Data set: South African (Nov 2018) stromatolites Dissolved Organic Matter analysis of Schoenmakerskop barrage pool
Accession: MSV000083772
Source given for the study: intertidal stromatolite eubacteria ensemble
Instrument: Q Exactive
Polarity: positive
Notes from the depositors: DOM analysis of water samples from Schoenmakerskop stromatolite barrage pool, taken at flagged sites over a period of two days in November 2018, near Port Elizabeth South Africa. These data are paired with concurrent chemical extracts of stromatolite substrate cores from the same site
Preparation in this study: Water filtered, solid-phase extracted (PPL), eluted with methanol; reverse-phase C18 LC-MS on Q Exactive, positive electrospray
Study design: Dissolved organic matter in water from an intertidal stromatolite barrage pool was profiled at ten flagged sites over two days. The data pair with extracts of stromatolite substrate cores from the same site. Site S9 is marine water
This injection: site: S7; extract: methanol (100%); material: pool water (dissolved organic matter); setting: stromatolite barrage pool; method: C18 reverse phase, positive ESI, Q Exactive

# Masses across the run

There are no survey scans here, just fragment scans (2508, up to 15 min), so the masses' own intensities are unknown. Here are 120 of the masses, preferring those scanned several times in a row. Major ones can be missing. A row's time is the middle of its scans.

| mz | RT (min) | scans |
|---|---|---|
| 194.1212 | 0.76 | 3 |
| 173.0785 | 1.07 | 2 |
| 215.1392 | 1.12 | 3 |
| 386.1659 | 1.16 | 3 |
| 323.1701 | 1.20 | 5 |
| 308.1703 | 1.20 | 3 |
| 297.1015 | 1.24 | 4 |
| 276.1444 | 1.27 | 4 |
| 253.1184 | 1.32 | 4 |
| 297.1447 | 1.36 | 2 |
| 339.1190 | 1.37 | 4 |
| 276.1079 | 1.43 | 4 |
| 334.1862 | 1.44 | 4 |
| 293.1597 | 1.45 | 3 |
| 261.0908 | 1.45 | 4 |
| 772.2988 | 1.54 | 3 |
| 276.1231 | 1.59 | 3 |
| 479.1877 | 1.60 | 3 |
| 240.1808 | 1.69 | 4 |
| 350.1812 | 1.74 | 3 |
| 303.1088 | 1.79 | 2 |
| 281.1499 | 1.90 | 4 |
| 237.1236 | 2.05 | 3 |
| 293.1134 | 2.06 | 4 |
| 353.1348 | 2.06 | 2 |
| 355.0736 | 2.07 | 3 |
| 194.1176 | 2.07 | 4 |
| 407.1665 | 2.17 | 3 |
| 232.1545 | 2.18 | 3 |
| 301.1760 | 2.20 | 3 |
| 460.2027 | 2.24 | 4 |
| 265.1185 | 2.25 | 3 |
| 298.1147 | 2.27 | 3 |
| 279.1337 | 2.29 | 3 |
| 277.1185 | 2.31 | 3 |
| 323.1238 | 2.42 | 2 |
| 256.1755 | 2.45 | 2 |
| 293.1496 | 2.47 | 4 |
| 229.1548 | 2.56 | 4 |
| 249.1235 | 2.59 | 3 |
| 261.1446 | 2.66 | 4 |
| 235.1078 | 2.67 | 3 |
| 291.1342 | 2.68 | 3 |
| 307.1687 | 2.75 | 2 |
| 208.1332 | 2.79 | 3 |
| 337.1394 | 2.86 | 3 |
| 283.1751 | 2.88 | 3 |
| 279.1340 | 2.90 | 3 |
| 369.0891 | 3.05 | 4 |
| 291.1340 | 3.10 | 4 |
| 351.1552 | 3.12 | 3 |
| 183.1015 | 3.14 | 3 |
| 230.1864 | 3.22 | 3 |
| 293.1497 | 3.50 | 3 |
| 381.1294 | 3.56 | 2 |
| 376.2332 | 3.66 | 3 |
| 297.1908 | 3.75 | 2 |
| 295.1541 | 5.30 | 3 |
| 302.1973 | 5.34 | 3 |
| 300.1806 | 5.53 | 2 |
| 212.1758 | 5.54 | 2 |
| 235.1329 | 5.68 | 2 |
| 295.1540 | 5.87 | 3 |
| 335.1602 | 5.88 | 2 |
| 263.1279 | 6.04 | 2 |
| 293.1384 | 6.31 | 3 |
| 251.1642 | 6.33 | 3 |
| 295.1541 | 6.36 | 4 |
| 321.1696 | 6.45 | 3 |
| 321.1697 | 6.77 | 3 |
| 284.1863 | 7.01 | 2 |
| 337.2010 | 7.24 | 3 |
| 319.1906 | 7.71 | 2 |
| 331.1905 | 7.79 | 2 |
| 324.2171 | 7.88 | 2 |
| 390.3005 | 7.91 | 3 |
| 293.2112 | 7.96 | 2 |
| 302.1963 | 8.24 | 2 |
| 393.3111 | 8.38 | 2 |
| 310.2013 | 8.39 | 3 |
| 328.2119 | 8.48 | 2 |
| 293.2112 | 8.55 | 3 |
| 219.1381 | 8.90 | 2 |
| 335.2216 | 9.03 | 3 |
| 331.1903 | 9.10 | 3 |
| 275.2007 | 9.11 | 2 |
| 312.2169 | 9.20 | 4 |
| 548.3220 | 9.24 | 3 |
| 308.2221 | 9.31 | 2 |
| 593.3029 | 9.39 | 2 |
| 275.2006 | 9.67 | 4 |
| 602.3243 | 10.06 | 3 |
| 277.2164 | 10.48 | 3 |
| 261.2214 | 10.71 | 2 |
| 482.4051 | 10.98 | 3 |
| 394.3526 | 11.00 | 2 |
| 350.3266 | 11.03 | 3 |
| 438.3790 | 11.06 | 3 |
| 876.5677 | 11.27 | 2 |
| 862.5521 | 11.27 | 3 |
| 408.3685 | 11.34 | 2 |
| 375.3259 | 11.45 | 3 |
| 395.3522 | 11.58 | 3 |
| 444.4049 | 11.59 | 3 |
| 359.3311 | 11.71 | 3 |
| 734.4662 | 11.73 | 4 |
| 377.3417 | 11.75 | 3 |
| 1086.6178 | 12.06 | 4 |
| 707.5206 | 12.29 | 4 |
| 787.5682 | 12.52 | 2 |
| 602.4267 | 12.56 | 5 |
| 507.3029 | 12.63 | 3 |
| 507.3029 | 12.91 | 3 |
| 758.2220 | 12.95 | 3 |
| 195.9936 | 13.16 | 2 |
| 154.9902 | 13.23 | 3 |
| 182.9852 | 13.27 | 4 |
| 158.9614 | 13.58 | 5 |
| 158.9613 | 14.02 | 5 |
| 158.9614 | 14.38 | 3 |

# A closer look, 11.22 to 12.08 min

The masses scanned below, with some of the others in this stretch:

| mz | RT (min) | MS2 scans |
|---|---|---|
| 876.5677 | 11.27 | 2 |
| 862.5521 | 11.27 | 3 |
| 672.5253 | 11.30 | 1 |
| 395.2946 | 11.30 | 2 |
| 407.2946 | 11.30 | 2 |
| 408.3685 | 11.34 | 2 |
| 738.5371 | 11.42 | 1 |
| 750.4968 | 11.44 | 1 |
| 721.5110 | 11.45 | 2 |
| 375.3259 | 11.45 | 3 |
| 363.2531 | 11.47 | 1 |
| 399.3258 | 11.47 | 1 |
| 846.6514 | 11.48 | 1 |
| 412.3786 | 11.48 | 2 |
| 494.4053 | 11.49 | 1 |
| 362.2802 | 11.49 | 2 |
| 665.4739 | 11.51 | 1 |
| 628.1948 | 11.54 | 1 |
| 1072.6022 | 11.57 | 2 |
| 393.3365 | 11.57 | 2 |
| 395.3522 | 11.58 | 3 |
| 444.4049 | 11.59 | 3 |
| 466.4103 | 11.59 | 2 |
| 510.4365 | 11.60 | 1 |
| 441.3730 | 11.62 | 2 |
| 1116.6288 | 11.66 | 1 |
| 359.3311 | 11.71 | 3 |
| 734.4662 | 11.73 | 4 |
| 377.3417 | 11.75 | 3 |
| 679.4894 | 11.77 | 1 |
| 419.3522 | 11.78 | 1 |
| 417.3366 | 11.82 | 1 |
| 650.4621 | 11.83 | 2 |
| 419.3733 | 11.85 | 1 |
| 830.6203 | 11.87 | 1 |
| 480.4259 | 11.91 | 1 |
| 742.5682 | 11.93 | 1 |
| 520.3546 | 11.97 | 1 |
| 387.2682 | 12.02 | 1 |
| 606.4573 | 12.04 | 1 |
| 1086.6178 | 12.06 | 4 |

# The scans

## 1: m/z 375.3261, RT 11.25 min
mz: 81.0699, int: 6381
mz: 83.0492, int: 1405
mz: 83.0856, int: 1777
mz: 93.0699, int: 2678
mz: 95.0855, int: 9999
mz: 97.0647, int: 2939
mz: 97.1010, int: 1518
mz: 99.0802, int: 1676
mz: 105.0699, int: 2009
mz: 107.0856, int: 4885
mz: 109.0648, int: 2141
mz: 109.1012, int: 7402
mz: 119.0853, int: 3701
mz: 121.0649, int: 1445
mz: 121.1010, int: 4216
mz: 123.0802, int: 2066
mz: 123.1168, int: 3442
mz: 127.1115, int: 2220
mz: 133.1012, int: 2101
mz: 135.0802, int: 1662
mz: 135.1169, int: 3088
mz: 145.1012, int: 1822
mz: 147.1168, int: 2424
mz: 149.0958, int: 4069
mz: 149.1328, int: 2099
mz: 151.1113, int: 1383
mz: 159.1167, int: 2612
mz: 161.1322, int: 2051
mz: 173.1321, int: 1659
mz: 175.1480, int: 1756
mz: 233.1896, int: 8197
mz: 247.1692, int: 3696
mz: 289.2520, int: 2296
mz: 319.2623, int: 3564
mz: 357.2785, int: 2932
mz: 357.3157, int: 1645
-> Ion formula C25H43O2+; adduct and structure open.
Peak formulas, by exact mass: m/z 357.3157 C25H41O+; m/z 319.2623 C21H35O2+; m/z 289.2520 C20H33O+; m/z 247.1692 C16H23O2+; m/z 233.1896 C16H25O+; m/z 175.1480 C13H19+; m/z 173.1321 C13H17+; m/z 161.1322 C12H17+; m/z 159.1167 C12H15+; m/z 151.1113 C10H15O+; m/z 149.1328 C11H17+; m/z 149.0958 C10H13O+; m/z 147.1168 C11H15+; m/z 135.1169 C10H15+; m/z 127.1115 C8H15O+; m/z 123.1168 C9H15+; m/z 121.0649 C8H9O+; m/z 119.0853 C9H11+; m/z 109.1012 C8H13+; m/z 109.0648 C7H9O+; m/z 107.0856 C8H11+; m/z 105.0699 C8H9+; m/z 99.0802 C6H11O+; m/z 97.1010 C7H13+; m/z 97.0647 C6H9O+; m/z 95.0855 C7H11+; m/z 93.0699 C7H9+; m/z 83.0856 C6H11+; m/z 83.0492 C5H7O+; m/z 81.0699 C6H9+

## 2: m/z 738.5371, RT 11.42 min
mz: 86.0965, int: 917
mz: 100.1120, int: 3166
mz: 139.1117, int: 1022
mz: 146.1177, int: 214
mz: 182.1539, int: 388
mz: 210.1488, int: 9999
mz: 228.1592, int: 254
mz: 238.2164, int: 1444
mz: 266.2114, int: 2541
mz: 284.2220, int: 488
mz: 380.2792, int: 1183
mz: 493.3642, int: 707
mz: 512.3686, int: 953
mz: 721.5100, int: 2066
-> Ion formula probably C39H72N5O8+. This ion alone may not settle the call.
Peak formulas, by exact mass: m/z 721.5100 C39H69N4O8+; m/z 512.3686 C27H50N3O6+; m/z 493.3642 C28H49N2O5+; m/z 380.2792 C22H38NO4+; m/z 284.2220 C16H30NO3+; m/z 266.2114 C16H28NO2+; m/z 238.2164 C15H28NO+; m/z 210.1488 C12H20NO2+; m/z 139.1117 C9H15O+; m/z 100.1120 C6H14N+; m/z 86.0965 C5H12N+

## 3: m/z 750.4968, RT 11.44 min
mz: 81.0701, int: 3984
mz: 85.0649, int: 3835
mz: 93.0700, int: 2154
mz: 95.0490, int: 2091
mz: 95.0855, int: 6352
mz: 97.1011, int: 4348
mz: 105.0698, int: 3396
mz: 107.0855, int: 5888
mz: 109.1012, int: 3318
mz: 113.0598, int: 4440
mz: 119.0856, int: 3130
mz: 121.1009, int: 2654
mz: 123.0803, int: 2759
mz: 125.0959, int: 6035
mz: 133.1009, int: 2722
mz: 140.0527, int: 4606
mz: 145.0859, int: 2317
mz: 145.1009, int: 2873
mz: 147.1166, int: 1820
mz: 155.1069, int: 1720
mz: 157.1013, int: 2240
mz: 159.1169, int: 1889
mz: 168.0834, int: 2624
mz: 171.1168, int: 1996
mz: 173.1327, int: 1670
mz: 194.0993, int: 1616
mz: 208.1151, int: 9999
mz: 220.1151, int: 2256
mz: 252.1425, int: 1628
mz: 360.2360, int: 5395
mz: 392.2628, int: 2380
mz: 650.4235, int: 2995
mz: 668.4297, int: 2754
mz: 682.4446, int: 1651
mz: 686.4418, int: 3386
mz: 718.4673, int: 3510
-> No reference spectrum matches. No confident formula. By mass alone: 173.1327 C13H17+, 171.1168 C13H15+, 159.1169 C12H15+, 157.1013 C12H13+, 155.1069 C9H15O2+, 147.1166 C11H15+, 125.0959 C8H13O+, 119.0856 C9H11+, 113.0598 C6H9O2+, 109.1012 C8H13+, 107.0855 C8H11+, 105.0698 C8H9+, 97.1011 C7H13+, 95.0855 C7H11+, 95.0490 C6H7O+, 93.0700 C7H9+, 85.0649 C5H9O+, 81.0701 C6H9+.

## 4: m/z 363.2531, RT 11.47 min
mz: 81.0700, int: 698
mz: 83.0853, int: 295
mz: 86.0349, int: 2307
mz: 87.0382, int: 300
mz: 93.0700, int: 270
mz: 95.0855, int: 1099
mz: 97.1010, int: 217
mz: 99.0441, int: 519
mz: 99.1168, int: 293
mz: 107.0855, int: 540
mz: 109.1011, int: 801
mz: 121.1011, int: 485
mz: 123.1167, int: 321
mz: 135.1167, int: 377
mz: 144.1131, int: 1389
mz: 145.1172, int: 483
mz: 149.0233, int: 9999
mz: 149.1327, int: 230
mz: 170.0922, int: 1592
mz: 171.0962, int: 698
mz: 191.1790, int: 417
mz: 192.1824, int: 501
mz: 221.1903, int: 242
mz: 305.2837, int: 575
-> Ion C22H35O4+, likely [M+H]+ of C22H34O4; structure open.
Peak formulas, by exact mass: m/z 191.1790 C14H23+; m/z 149.0233 C8H5O3+; m/z 109.1011 C8H13+; m/z 107.0855 C8H11+; m/z 99.0441 C5H7O2+; m/z 95.0855 C7H11+; m/z 81.0700 C6H9+

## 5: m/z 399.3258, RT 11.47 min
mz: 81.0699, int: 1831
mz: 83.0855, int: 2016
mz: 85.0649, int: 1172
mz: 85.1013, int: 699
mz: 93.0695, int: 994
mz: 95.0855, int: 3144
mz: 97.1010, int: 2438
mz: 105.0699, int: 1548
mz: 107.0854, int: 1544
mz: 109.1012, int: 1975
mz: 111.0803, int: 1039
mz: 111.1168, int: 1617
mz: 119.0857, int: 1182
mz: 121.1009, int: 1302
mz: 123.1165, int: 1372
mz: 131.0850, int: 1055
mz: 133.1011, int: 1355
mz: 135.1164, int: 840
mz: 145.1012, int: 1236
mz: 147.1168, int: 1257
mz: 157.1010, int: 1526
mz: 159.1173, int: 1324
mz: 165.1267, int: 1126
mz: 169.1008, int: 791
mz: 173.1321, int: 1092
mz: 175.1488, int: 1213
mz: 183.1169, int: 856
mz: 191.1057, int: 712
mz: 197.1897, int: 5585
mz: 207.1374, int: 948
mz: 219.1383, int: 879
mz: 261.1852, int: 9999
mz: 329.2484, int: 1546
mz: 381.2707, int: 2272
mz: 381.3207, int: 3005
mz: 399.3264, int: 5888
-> Ion formula probably C27H43O2+.
Peak formulas, by exact mass: m/z 399.3264 C27H43O2+ (precursor); m/z 329.2484 C22H33O2+; m/z 261.1852 C17H25O2+; m/z 219.1383 C14H19O2+; m/z 207.1374 C13H19O2+; m/z 197.1897 C13H25O+; m/z 191.1057 C12H15O2+; m/z 183.1169 C14H15+; m/z 175.1488 C13H19+; m/z 173.1321 C13H17+; m/z 169.1008 C13H13+; m/z 165.1267 C11H17O+; m/z 159.1173 C12H15+; m/z 157.1010 C12H13+; m/z 147.1168 C11H15+; m/z 135.1164 C10H15+; m/z 131.0850 C10H11+; m/z 123.1165 C9H15+; m/z 119.0857 C9H11+; m/z 111.1168 C8H15+; m/z 111.0803 C7H11O+; m/z 109.1012 C8H13+; m/z 107.0854 C8H11+; m/z 105.0699 C8H9+; m/z 97.1010 C7H13+; m/z 95.0855 C7H11+; m/z 93.0695 C7H9+; m/z 85.1013 C6H13+; m/z 85.0649 C5H9O+; m/z 83.0855 C6H11+; m/z 81.0699 C6H9+

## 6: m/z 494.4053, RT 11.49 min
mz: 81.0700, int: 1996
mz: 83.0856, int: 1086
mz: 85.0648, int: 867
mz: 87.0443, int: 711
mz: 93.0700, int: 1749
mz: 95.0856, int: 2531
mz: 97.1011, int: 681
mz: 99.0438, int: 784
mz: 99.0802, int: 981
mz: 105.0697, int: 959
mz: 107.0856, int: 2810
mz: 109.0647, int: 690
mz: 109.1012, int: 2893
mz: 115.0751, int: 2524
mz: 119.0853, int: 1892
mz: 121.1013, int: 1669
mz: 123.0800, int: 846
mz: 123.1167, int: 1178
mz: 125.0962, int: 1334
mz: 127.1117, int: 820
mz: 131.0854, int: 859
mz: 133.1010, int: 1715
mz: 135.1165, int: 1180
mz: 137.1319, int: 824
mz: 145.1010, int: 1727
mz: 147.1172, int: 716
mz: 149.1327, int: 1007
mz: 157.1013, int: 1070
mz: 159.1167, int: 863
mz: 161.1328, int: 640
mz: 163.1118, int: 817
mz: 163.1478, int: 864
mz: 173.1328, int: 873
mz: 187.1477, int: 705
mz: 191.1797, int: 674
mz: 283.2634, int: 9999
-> Ion C26H56NO7+, likely [M+NH4]+ of C26H52O7; structure open.
Possible structures for C26H52O7 [M+NH4]+ (probability): CCCCCCCCCCCCCCCC(=O)OCCOCCOCCOCCOCCO, p=46%; not listed, p=54%
Peak formulas, by exact mass: m/z 191.1797 C14H23+; m/z 187.1477 C14H19+; m/z 173.1328 C13H17+; m/z 163.1478 C12H19+; m/z 163.1118 C11H15O+; m/z 161.1328 C12H17+; m/z 159.1167 C12H15+; m/z 157.1013 C12H13+; m/z 149.1327 C11H17+; m/z 147.1172 C11H15+; m/z 137.1319 C10H17+; m/z 135.1165 C10H15+; m/z 131.0854 C10H11+; m/z 127.1117 C8H15O+; m/z 125.0962 C8H13O+; m/z 123.1167 C9H15+; m/z 119.0853 C9H11+; m/z 115.0751 C6H11O2+; m/z 109.1012 C8H13+; m/z 109.0647 C7H9O+; m/z 107.0856 C8H11+; m/z 105.0697 C8H9+; m/z 99.0802 C6H11O+; m/z 99.0438 C5H7O2+; m/z 97.1011 C7H13+; m/z 95.0856 C7H11+; m/z 93.0700 C7H9+; m/z 87.0443 C4H7O2+; m/z 85.0648 C5H9O+; m/z 83.0856 C6H11+; m/z 81.0700 C6H9+

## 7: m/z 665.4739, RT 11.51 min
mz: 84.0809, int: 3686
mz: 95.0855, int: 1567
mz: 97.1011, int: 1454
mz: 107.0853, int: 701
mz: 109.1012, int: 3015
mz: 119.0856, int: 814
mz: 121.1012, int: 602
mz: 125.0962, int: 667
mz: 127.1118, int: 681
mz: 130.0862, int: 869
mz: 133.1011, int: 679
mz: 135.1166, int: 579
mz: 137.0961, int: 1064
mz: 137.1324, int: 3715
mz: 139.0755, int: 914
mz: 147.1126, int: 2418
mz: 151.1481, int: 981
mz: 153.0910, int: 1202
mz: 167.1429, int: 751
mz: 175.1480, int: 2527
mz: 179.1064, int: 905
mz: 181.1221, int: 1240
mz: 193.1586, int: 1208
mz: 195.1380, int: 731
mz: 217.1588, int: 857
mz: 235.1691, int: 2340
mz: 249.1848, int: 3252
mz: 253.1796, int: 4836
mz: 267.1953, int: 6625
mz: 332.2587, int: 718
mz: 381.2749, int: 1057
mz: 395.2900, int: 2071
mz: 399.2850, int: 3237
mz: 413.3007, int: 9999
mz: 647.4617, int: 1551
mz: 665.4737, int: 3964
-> Ion C37H65N2O8+, likely [M+H]+ of C37H64N2O8; structure open.
Peak formulas, by exact mass: m/z 665.4737 C37H65N2O8+ (precursor); m/z 647.4617 C37H63N2O7+; m/z 413.3007 C22H41N2O5+; m/z 399.2850 C21H39N2O5+; m/z 395.2900 C22H39N2O4+; m/z 381.2749 C21H37N2O4+; m/z 332.2587 C21H34NO2+; m/z 267.1953 C16H27O3+; m/z 253.1796 C15H25O3+; m/z 249.1848 C16H25O2+; m/z 235.1691 C15H23O2+; m/z 217.1588 C15H21O+; m/z 195.1380 C12H19O2+; m/z 193.1586 C13H21O+; m/z 181.1221 C11H17O2+; m/z 179.1064 C11H15O2+; m/z 175.1480 C13H19+; m/z 167.1429 C11H19O+; m/z 153.0910 C9H13O2+; m/z 151.1481 C11H19+; m/z 147.1126 C6H15N2O2+; m/z 139.0755 C8H11O2+; m/z 137.1324 C10H17+; m/z 137.0961 C9H13O+; m/z 135.1166 C10H15+; m/z 130.0862 C6H12NO2+; m/z 127.1118 C8H15O+; m/z 125.0962 C8H13O+; m/z 119.0856 C9H11+; m/z 109.1012 C8H13+; m/z 107.0853 C8H11+; m/z 97.1011 C7H13+; m/z 95.0855 C7H11+; m/z 84.0809 C5H10N+

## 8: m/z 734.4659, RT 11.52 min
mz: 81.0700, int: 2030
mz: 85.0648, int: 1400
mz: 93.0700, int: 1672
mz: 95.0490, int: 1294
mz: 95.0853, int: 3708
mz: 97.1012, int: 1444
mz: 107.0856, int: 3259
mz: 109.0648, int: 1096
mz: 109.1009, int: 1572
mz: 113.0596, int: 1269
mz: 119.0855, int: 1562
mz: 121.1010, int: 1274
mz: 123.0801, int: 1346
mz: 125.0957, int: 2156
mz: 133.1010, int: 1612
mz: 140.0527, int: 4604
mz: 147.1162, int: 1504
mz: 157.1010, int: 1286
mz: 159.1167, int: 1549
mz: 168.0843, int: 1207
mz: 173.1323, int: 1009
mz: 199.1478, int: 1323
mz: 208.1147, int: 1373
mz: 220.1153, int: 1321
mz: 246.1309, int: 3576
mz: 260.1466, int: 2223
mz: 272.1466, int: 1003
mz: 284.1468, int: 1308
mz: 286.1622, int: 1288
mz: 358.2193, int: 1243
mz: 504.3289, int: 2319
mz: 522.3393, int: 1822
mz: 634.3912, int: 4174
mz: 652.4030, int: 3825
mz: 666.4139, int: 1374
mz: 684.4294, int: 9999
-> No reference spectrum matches. No confident formula. By mass alone: 173.1323 C13H17+, 159.1167 C12H15+, 157.1010 C12H13+, 147.1162 C11H15+, 125.0957 C8H13O+, 119.0855 C9H11+, 113.0596 C6H9O2+, 109.1009 C8H13+, 109.0648 C7H9O+, 107.0856 C8H11+, 97.1012 C7H13+, 95.0853 C7H11+, 95.0490 C6H7O+, 93.0700 C7H9+, 85.0648 C5H9O+, 81.0700 C6H9+.

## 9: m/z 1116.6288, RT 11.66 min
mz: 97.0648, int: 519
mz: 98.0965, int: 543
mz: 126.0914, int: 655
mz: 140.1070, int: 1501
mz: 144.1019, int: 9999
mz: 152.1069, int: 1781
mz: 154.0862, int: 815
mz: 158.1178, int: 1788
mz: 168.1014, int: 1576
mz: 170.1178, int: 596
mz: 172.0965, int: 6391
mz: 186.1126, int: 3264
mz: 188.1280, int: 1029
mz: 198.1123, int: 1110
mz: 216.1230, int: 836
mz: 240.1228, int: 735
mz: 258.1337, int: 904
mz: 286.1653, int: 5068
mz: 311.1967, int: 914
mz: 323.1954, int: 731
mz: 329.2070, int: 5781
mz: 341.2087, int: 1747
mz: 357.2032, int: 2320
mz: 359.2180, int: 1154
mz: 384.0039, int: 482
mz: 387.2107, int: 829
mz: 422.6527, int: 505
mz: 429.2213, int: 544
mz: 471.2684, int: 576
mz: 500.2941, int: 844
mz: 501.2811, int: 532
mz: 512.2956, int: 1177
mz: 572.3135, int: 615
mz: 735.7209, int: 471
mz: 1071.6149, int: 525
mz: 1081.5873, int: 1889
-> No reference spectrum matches. No confident formula. By mass alone: 172.0965 C8H14NO3+, 170.1178 C9H16NO2+, 158.1178 C8H16NO2+, 154.0862 C8H12NO2+, 152.1069 C9H14NO+, 144.1019 C7H14NO2+, 140.1070 C8H14NO+, 126.0914 C7H12NO+, 98.0965 C6H12N+, 97.0648 C6H9O+.

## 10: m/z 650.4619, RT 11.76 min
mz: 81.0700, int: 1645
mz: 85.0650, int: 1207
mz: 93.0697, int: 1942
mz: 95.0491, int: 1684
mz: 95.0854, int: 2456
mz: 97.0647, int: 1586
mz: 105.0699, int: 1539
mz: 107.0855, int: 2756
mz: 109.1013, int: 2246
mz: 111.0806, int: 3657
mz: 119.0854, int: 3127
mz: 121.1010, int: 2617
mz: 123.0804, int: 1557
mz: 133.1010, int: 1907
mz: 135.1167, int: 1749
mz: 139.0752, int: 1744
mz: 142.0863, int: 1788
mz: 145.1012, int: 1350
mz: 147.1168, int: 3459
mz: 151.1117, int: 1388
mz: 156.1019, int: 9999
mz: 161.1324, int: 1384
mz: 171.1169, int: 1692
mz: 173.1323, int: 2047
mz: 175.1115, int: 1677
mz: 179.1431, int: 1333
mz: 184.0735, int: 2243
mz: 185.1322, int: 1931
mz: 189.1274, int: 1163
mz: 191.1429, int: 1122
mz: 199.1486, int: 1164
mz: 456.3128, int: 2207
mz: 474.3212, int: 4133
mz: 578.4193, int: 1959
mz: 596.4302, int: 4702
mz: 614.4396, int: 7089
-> Ion formula probably C37H64NO8+.
Peak formulas, by exact mass: m/z 614.4396 C37H60NO6+; m/z 596.4302 C37H58NO5+; m/z 578.4193 C37H56NO4+; m/z 474.3212 C28H44NO5+; m/z 199.1486 C15H19+; m/z 191.1429 C13H19O+; m/z 189.1274 C13H17O+; m/z 185.1322 C14H17+; m/z 179.1431 C12H19O+; m/z 175.1115 C12H15O+; m/z 173.1323 C13H17+; m/z 171.1169 C13H15+; m/z 161.1324 C12H17+; m/z 156.1019 C8H14NO2+; m/z 151.1117 C10H15O+; m/z 147.1168 C11H15+; m/z 142.0863 C7H12NO2+; m/z 139.0752 C8H11O2+; m/z 135.1167 C10H15+; m/z 119.0854 C9H11+; m/z 111.0806 C7H11O+; m/z 109.1013 C8H13+; m/z 107.0855 C8H11+; m/z 105.0699 C8H9+; m/z 97.0647 C6H9O+; m/z 95.0854 C7H11+; m/z 95.0491 C6H7O+; m/z 93.0697 C7H9+; m/z 85.0650 C5H9O+; m/z 81.0700 C6H9+

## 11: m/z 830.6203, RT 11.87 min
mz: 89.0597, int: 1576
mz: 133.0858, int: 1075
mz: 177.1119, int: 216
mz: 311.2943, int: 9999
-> Likely CCCCCCCCCCCCCCCCCC(=O)OCCOCCOCCOCCOCCOCCOCCOCCOCCOCCOCCOCCO or a close isomer (C42H84O14, [M+NH4]+). Likely class: Fatty Acyls.
Peak formulas, by exact mass: m/z 311.2943 C20H39O2+; m/z 89.0597 C4H9O2+

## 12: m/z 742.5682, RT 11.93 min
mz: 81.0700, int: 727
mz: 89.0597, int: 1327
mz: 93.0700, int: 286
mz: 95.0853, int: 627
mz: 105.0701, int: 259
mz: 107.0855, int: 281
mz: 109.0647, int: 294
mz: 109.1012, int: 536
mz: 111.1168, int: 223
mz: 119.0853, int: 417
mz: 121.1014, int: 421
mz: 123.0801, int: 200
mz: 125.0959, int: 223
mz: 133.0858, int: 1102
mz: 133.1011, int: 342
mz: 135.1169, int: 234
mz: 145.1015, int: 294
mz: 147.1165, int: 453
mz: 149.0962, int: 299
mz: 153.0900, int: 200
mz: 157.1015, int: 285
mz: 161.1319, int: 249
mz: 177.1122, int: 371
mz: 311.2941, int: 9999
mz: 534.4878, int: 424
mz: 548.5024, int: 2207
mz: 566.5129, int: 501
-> Ion formula probably C38H80NO12+.
Peak formulas, by exact mass: m/z 566.5129 C35H68NO4+; m/z 548.5024 C35H66NO3+; m/z 311.2941 C20H39O2+; m/z 147.1165 C11H15+; m/z 119.0853 C9H11+; m/z 109.1012 C8H13+; m/z 95.0853 C7H11+; m/z 89.0597 C4H9O2+; m/z 81.0700 C6H9+

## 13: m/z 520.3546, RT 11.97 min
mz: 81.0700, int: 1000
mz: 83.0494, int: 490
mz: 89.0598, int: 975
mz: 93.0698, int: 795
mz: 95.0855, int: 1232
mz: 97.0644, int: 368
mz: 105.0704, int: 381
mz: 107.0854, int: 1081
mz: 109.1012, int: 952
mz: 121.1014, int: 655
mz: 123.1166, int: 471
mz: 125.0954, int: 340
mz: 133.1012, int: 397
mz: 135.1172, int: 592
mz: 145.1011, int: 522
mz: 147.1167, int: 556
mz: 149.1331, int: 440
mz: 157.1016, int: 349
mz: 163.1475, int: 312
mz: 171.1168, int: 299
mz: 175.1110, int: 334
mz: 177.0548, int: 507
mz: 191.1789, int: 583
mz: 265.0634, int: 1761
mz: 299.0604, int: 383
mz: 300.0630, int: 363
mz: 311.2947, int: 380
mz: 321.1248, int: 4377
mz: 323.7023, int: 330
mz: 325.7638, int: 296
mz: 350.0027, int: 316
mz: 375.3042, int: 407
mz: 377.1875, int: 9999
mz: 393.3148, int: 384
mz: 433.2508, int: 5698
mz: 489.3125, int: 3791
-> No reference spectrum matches. Tentative formulas, best first: C30H51NO4P+ 0.28. Neutral losses: CH5N to 489.3125. By mass alone: 147.1167 C11H15+, 135.1172 C10H15+, 109.1012 C8H13+, 107.0854 C8H11+, 95.0855 C7H11+, 93.0698 C7H9+, 89.0598 C4H9O2+, 81.0700 C6H9+.

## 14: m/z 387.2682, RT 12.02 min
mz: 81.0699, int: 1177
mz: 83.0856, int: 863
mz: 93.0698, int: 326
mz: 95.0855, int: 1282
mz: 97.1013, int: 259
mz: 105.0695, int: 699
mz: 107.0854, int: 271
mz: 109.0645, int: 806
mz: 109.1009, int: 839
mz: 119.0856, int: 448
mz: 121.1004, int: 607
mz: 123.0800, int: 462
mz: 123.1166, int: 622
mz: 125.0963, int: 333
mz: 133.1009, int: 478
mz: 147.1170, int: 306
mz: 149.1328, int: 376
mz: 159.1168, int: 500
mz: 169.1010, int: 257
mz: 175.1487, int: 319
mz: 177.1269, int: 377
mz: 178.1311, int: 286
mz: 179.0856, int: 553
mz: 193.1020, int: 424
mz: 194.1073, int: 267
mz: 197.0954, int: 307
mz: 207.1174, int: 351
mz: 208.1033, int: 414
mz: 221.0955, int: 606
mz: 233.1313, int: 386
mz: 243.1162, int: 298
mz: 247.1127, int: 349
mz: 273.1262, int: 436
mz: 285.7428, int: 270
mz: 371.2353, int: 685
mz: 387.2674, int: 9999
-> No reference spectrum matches. Tentative formulas, best first: C28H35O+ 0.62. If C28H35O+: assigned product ions: 243.1162 C19H15+, 221.0955 C16H13O+, 207.1174 C16H15+, 197.0954 C14H13O+, 193.1020 C15H13+, 179.0856 C14H11+, 177.1269 C12H17O+, 175.1487 C13H19+, 169.1010 C13H13+, 159.1168 C12H15+, 149.1328 C11H17+, 147.1170 C11H15+, 125.0963 C8H13O+, 123.1166 C9H15+, 119.0856 C9H11+, 109.1009 C8H13+, 109.0645 C7H9O+, 107.0854 C8H11+, 105.0695 C8H9+, 97.1013 C7H13+, 95.0855 C7H11+, 93.0698 C7H9+, 83.0856 C6H11+, 81.0699 C6H9+.

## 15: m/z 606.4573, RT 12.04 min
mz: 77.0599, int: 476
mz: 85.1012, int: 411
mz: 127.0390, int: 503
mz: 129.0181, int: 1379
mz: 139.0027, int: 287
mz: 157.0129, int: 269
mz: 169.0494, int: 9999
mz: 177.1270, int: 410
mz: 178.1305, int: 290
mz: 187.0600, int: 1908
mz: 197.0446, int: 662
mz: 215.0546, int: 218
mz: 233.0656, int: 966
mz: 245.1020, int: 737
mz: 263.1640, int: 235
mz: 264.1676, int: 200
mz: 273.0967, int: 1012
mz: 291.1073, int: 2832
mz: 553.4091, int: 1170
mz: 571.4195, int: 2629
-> Ion C32H64NO9+, likely [M+NH4]+ of C32H60O9; structure open.
Peak formulas, by exact mass: m/z 571.4195 C32H59O8+; m/z 553.4091 C32H57O7+; m/z 291.1073 C12H19O8+; m/z 273.0967 C12H17O7+; m/z 245.1020 C11H17O6+; m/z 233.0656 C9H13O7+; m/z 197.0446 C9H9O5+; m/z 187.0600 C8H11O5+; m/z 177.1270 C12H17O+; m/z 169.0494 C8H9O4+; m/z 129.0181 C5H5O4+; m/z 127.0390 C6H7O3+; m/z 85.1012 C6H13+; m/z 77.0599 C3H9O2+

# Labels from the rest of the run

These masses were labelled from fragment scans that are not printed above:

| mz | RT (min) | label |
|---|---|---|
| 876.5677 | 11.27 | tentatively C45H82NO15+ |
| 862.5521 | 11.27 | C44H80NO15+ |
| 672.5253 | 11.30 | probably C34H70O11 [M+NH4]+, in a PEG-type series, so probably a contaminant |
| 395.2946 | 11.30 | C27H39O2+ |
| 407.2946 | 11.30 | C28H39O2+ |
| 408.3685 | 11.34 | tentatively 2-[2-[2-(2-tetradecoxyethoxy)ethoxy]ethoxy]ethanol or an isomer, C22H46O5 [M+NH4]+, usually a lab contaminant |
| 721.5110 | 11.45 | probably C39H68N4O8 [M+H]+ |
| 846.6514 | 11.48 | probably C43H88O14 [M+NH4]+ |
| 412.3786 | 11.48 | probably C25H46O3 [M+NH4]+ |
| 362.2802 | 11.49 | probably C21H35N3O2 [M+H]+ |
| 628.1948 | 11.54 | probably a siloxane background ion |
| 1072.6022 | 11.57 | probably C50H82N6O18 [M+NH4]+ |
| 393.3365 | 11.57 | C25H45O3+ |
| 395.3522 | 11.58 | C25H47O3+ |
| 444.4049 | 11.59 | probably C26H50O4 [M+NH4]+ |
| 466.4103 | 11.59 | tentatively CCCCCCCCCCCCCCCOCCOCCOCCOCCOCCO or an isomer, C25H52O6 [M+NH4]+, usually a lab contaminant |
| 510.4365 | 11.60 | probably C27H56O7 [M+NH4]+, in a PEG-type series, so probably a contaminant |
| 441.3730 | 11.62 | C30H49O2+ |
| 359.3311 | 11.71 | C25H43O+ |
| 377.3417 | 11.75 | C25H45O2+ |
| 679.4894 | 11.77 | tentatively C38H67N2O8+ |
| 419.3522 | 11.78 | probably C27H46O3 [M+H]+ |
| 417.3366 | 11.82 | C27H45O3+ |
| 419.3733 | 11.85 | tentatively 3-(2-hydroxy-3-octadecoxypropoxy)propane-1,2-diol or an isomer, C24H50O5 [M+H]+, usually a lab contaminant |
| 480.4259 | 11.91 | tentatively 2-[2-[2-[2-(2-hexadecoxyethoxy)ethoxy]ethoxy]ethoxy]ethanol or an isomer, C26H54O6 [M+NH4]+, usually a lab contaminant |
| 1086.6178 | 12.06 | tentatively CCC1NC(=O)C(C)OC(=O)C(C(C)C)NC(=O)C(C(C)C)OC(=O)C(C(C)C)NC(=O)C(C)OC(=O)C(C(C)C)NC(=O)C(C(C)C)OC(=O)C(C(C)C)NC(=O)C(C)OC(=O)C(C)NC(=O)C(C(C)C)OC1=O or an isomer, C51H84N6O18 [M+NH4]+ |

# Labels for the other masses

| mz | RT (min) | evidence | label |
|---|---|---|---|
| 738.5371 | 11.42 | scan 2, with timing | probably [M+NH4]+ of the molecule that gives 721.5110 (C39H68N4O8) |
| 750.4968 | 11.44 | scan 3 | no label |
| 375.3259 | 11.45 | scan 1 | C25H43O2+ |
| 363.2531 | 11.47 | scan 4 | probably C22H34O4 [M+H]+ |
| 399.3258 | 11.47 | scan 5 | tentatively C27H43O2+ |
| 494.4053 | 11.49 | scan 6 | probably C26H52O7 [M+NH4]+ |
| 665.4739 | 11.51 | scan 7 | probably C37H64N2O8 [M+H]+ |
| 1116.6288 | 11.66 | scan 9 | no label |
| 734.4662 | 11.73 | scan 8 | no label |
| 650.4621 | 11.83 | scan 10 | tentatively C37H64NO8+ |
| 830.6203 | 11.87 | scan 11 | likely CCCCCCCCCCCCCCCCCC(=O)OCCOCCOCCOCCOCCOCCOCCOCCOCCOCCOCCOCCO or an isomer, C42H84O14 [M+NH4]+, usually a lab contaminant |
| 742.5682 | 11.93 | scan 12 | tentatively C38H80NO12+ |
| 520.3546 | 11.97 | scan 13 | no label |
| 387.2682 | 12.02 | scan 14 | no label |
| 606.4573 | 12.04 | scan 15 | probably C32H60O9 [M+NH4]+ |

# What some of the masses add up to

- At 11.45 min, 2 masses probably come from one molecule, C39H68N4O8: 721.5110 [M+H]+ and 738.5371 [M+NH4]+.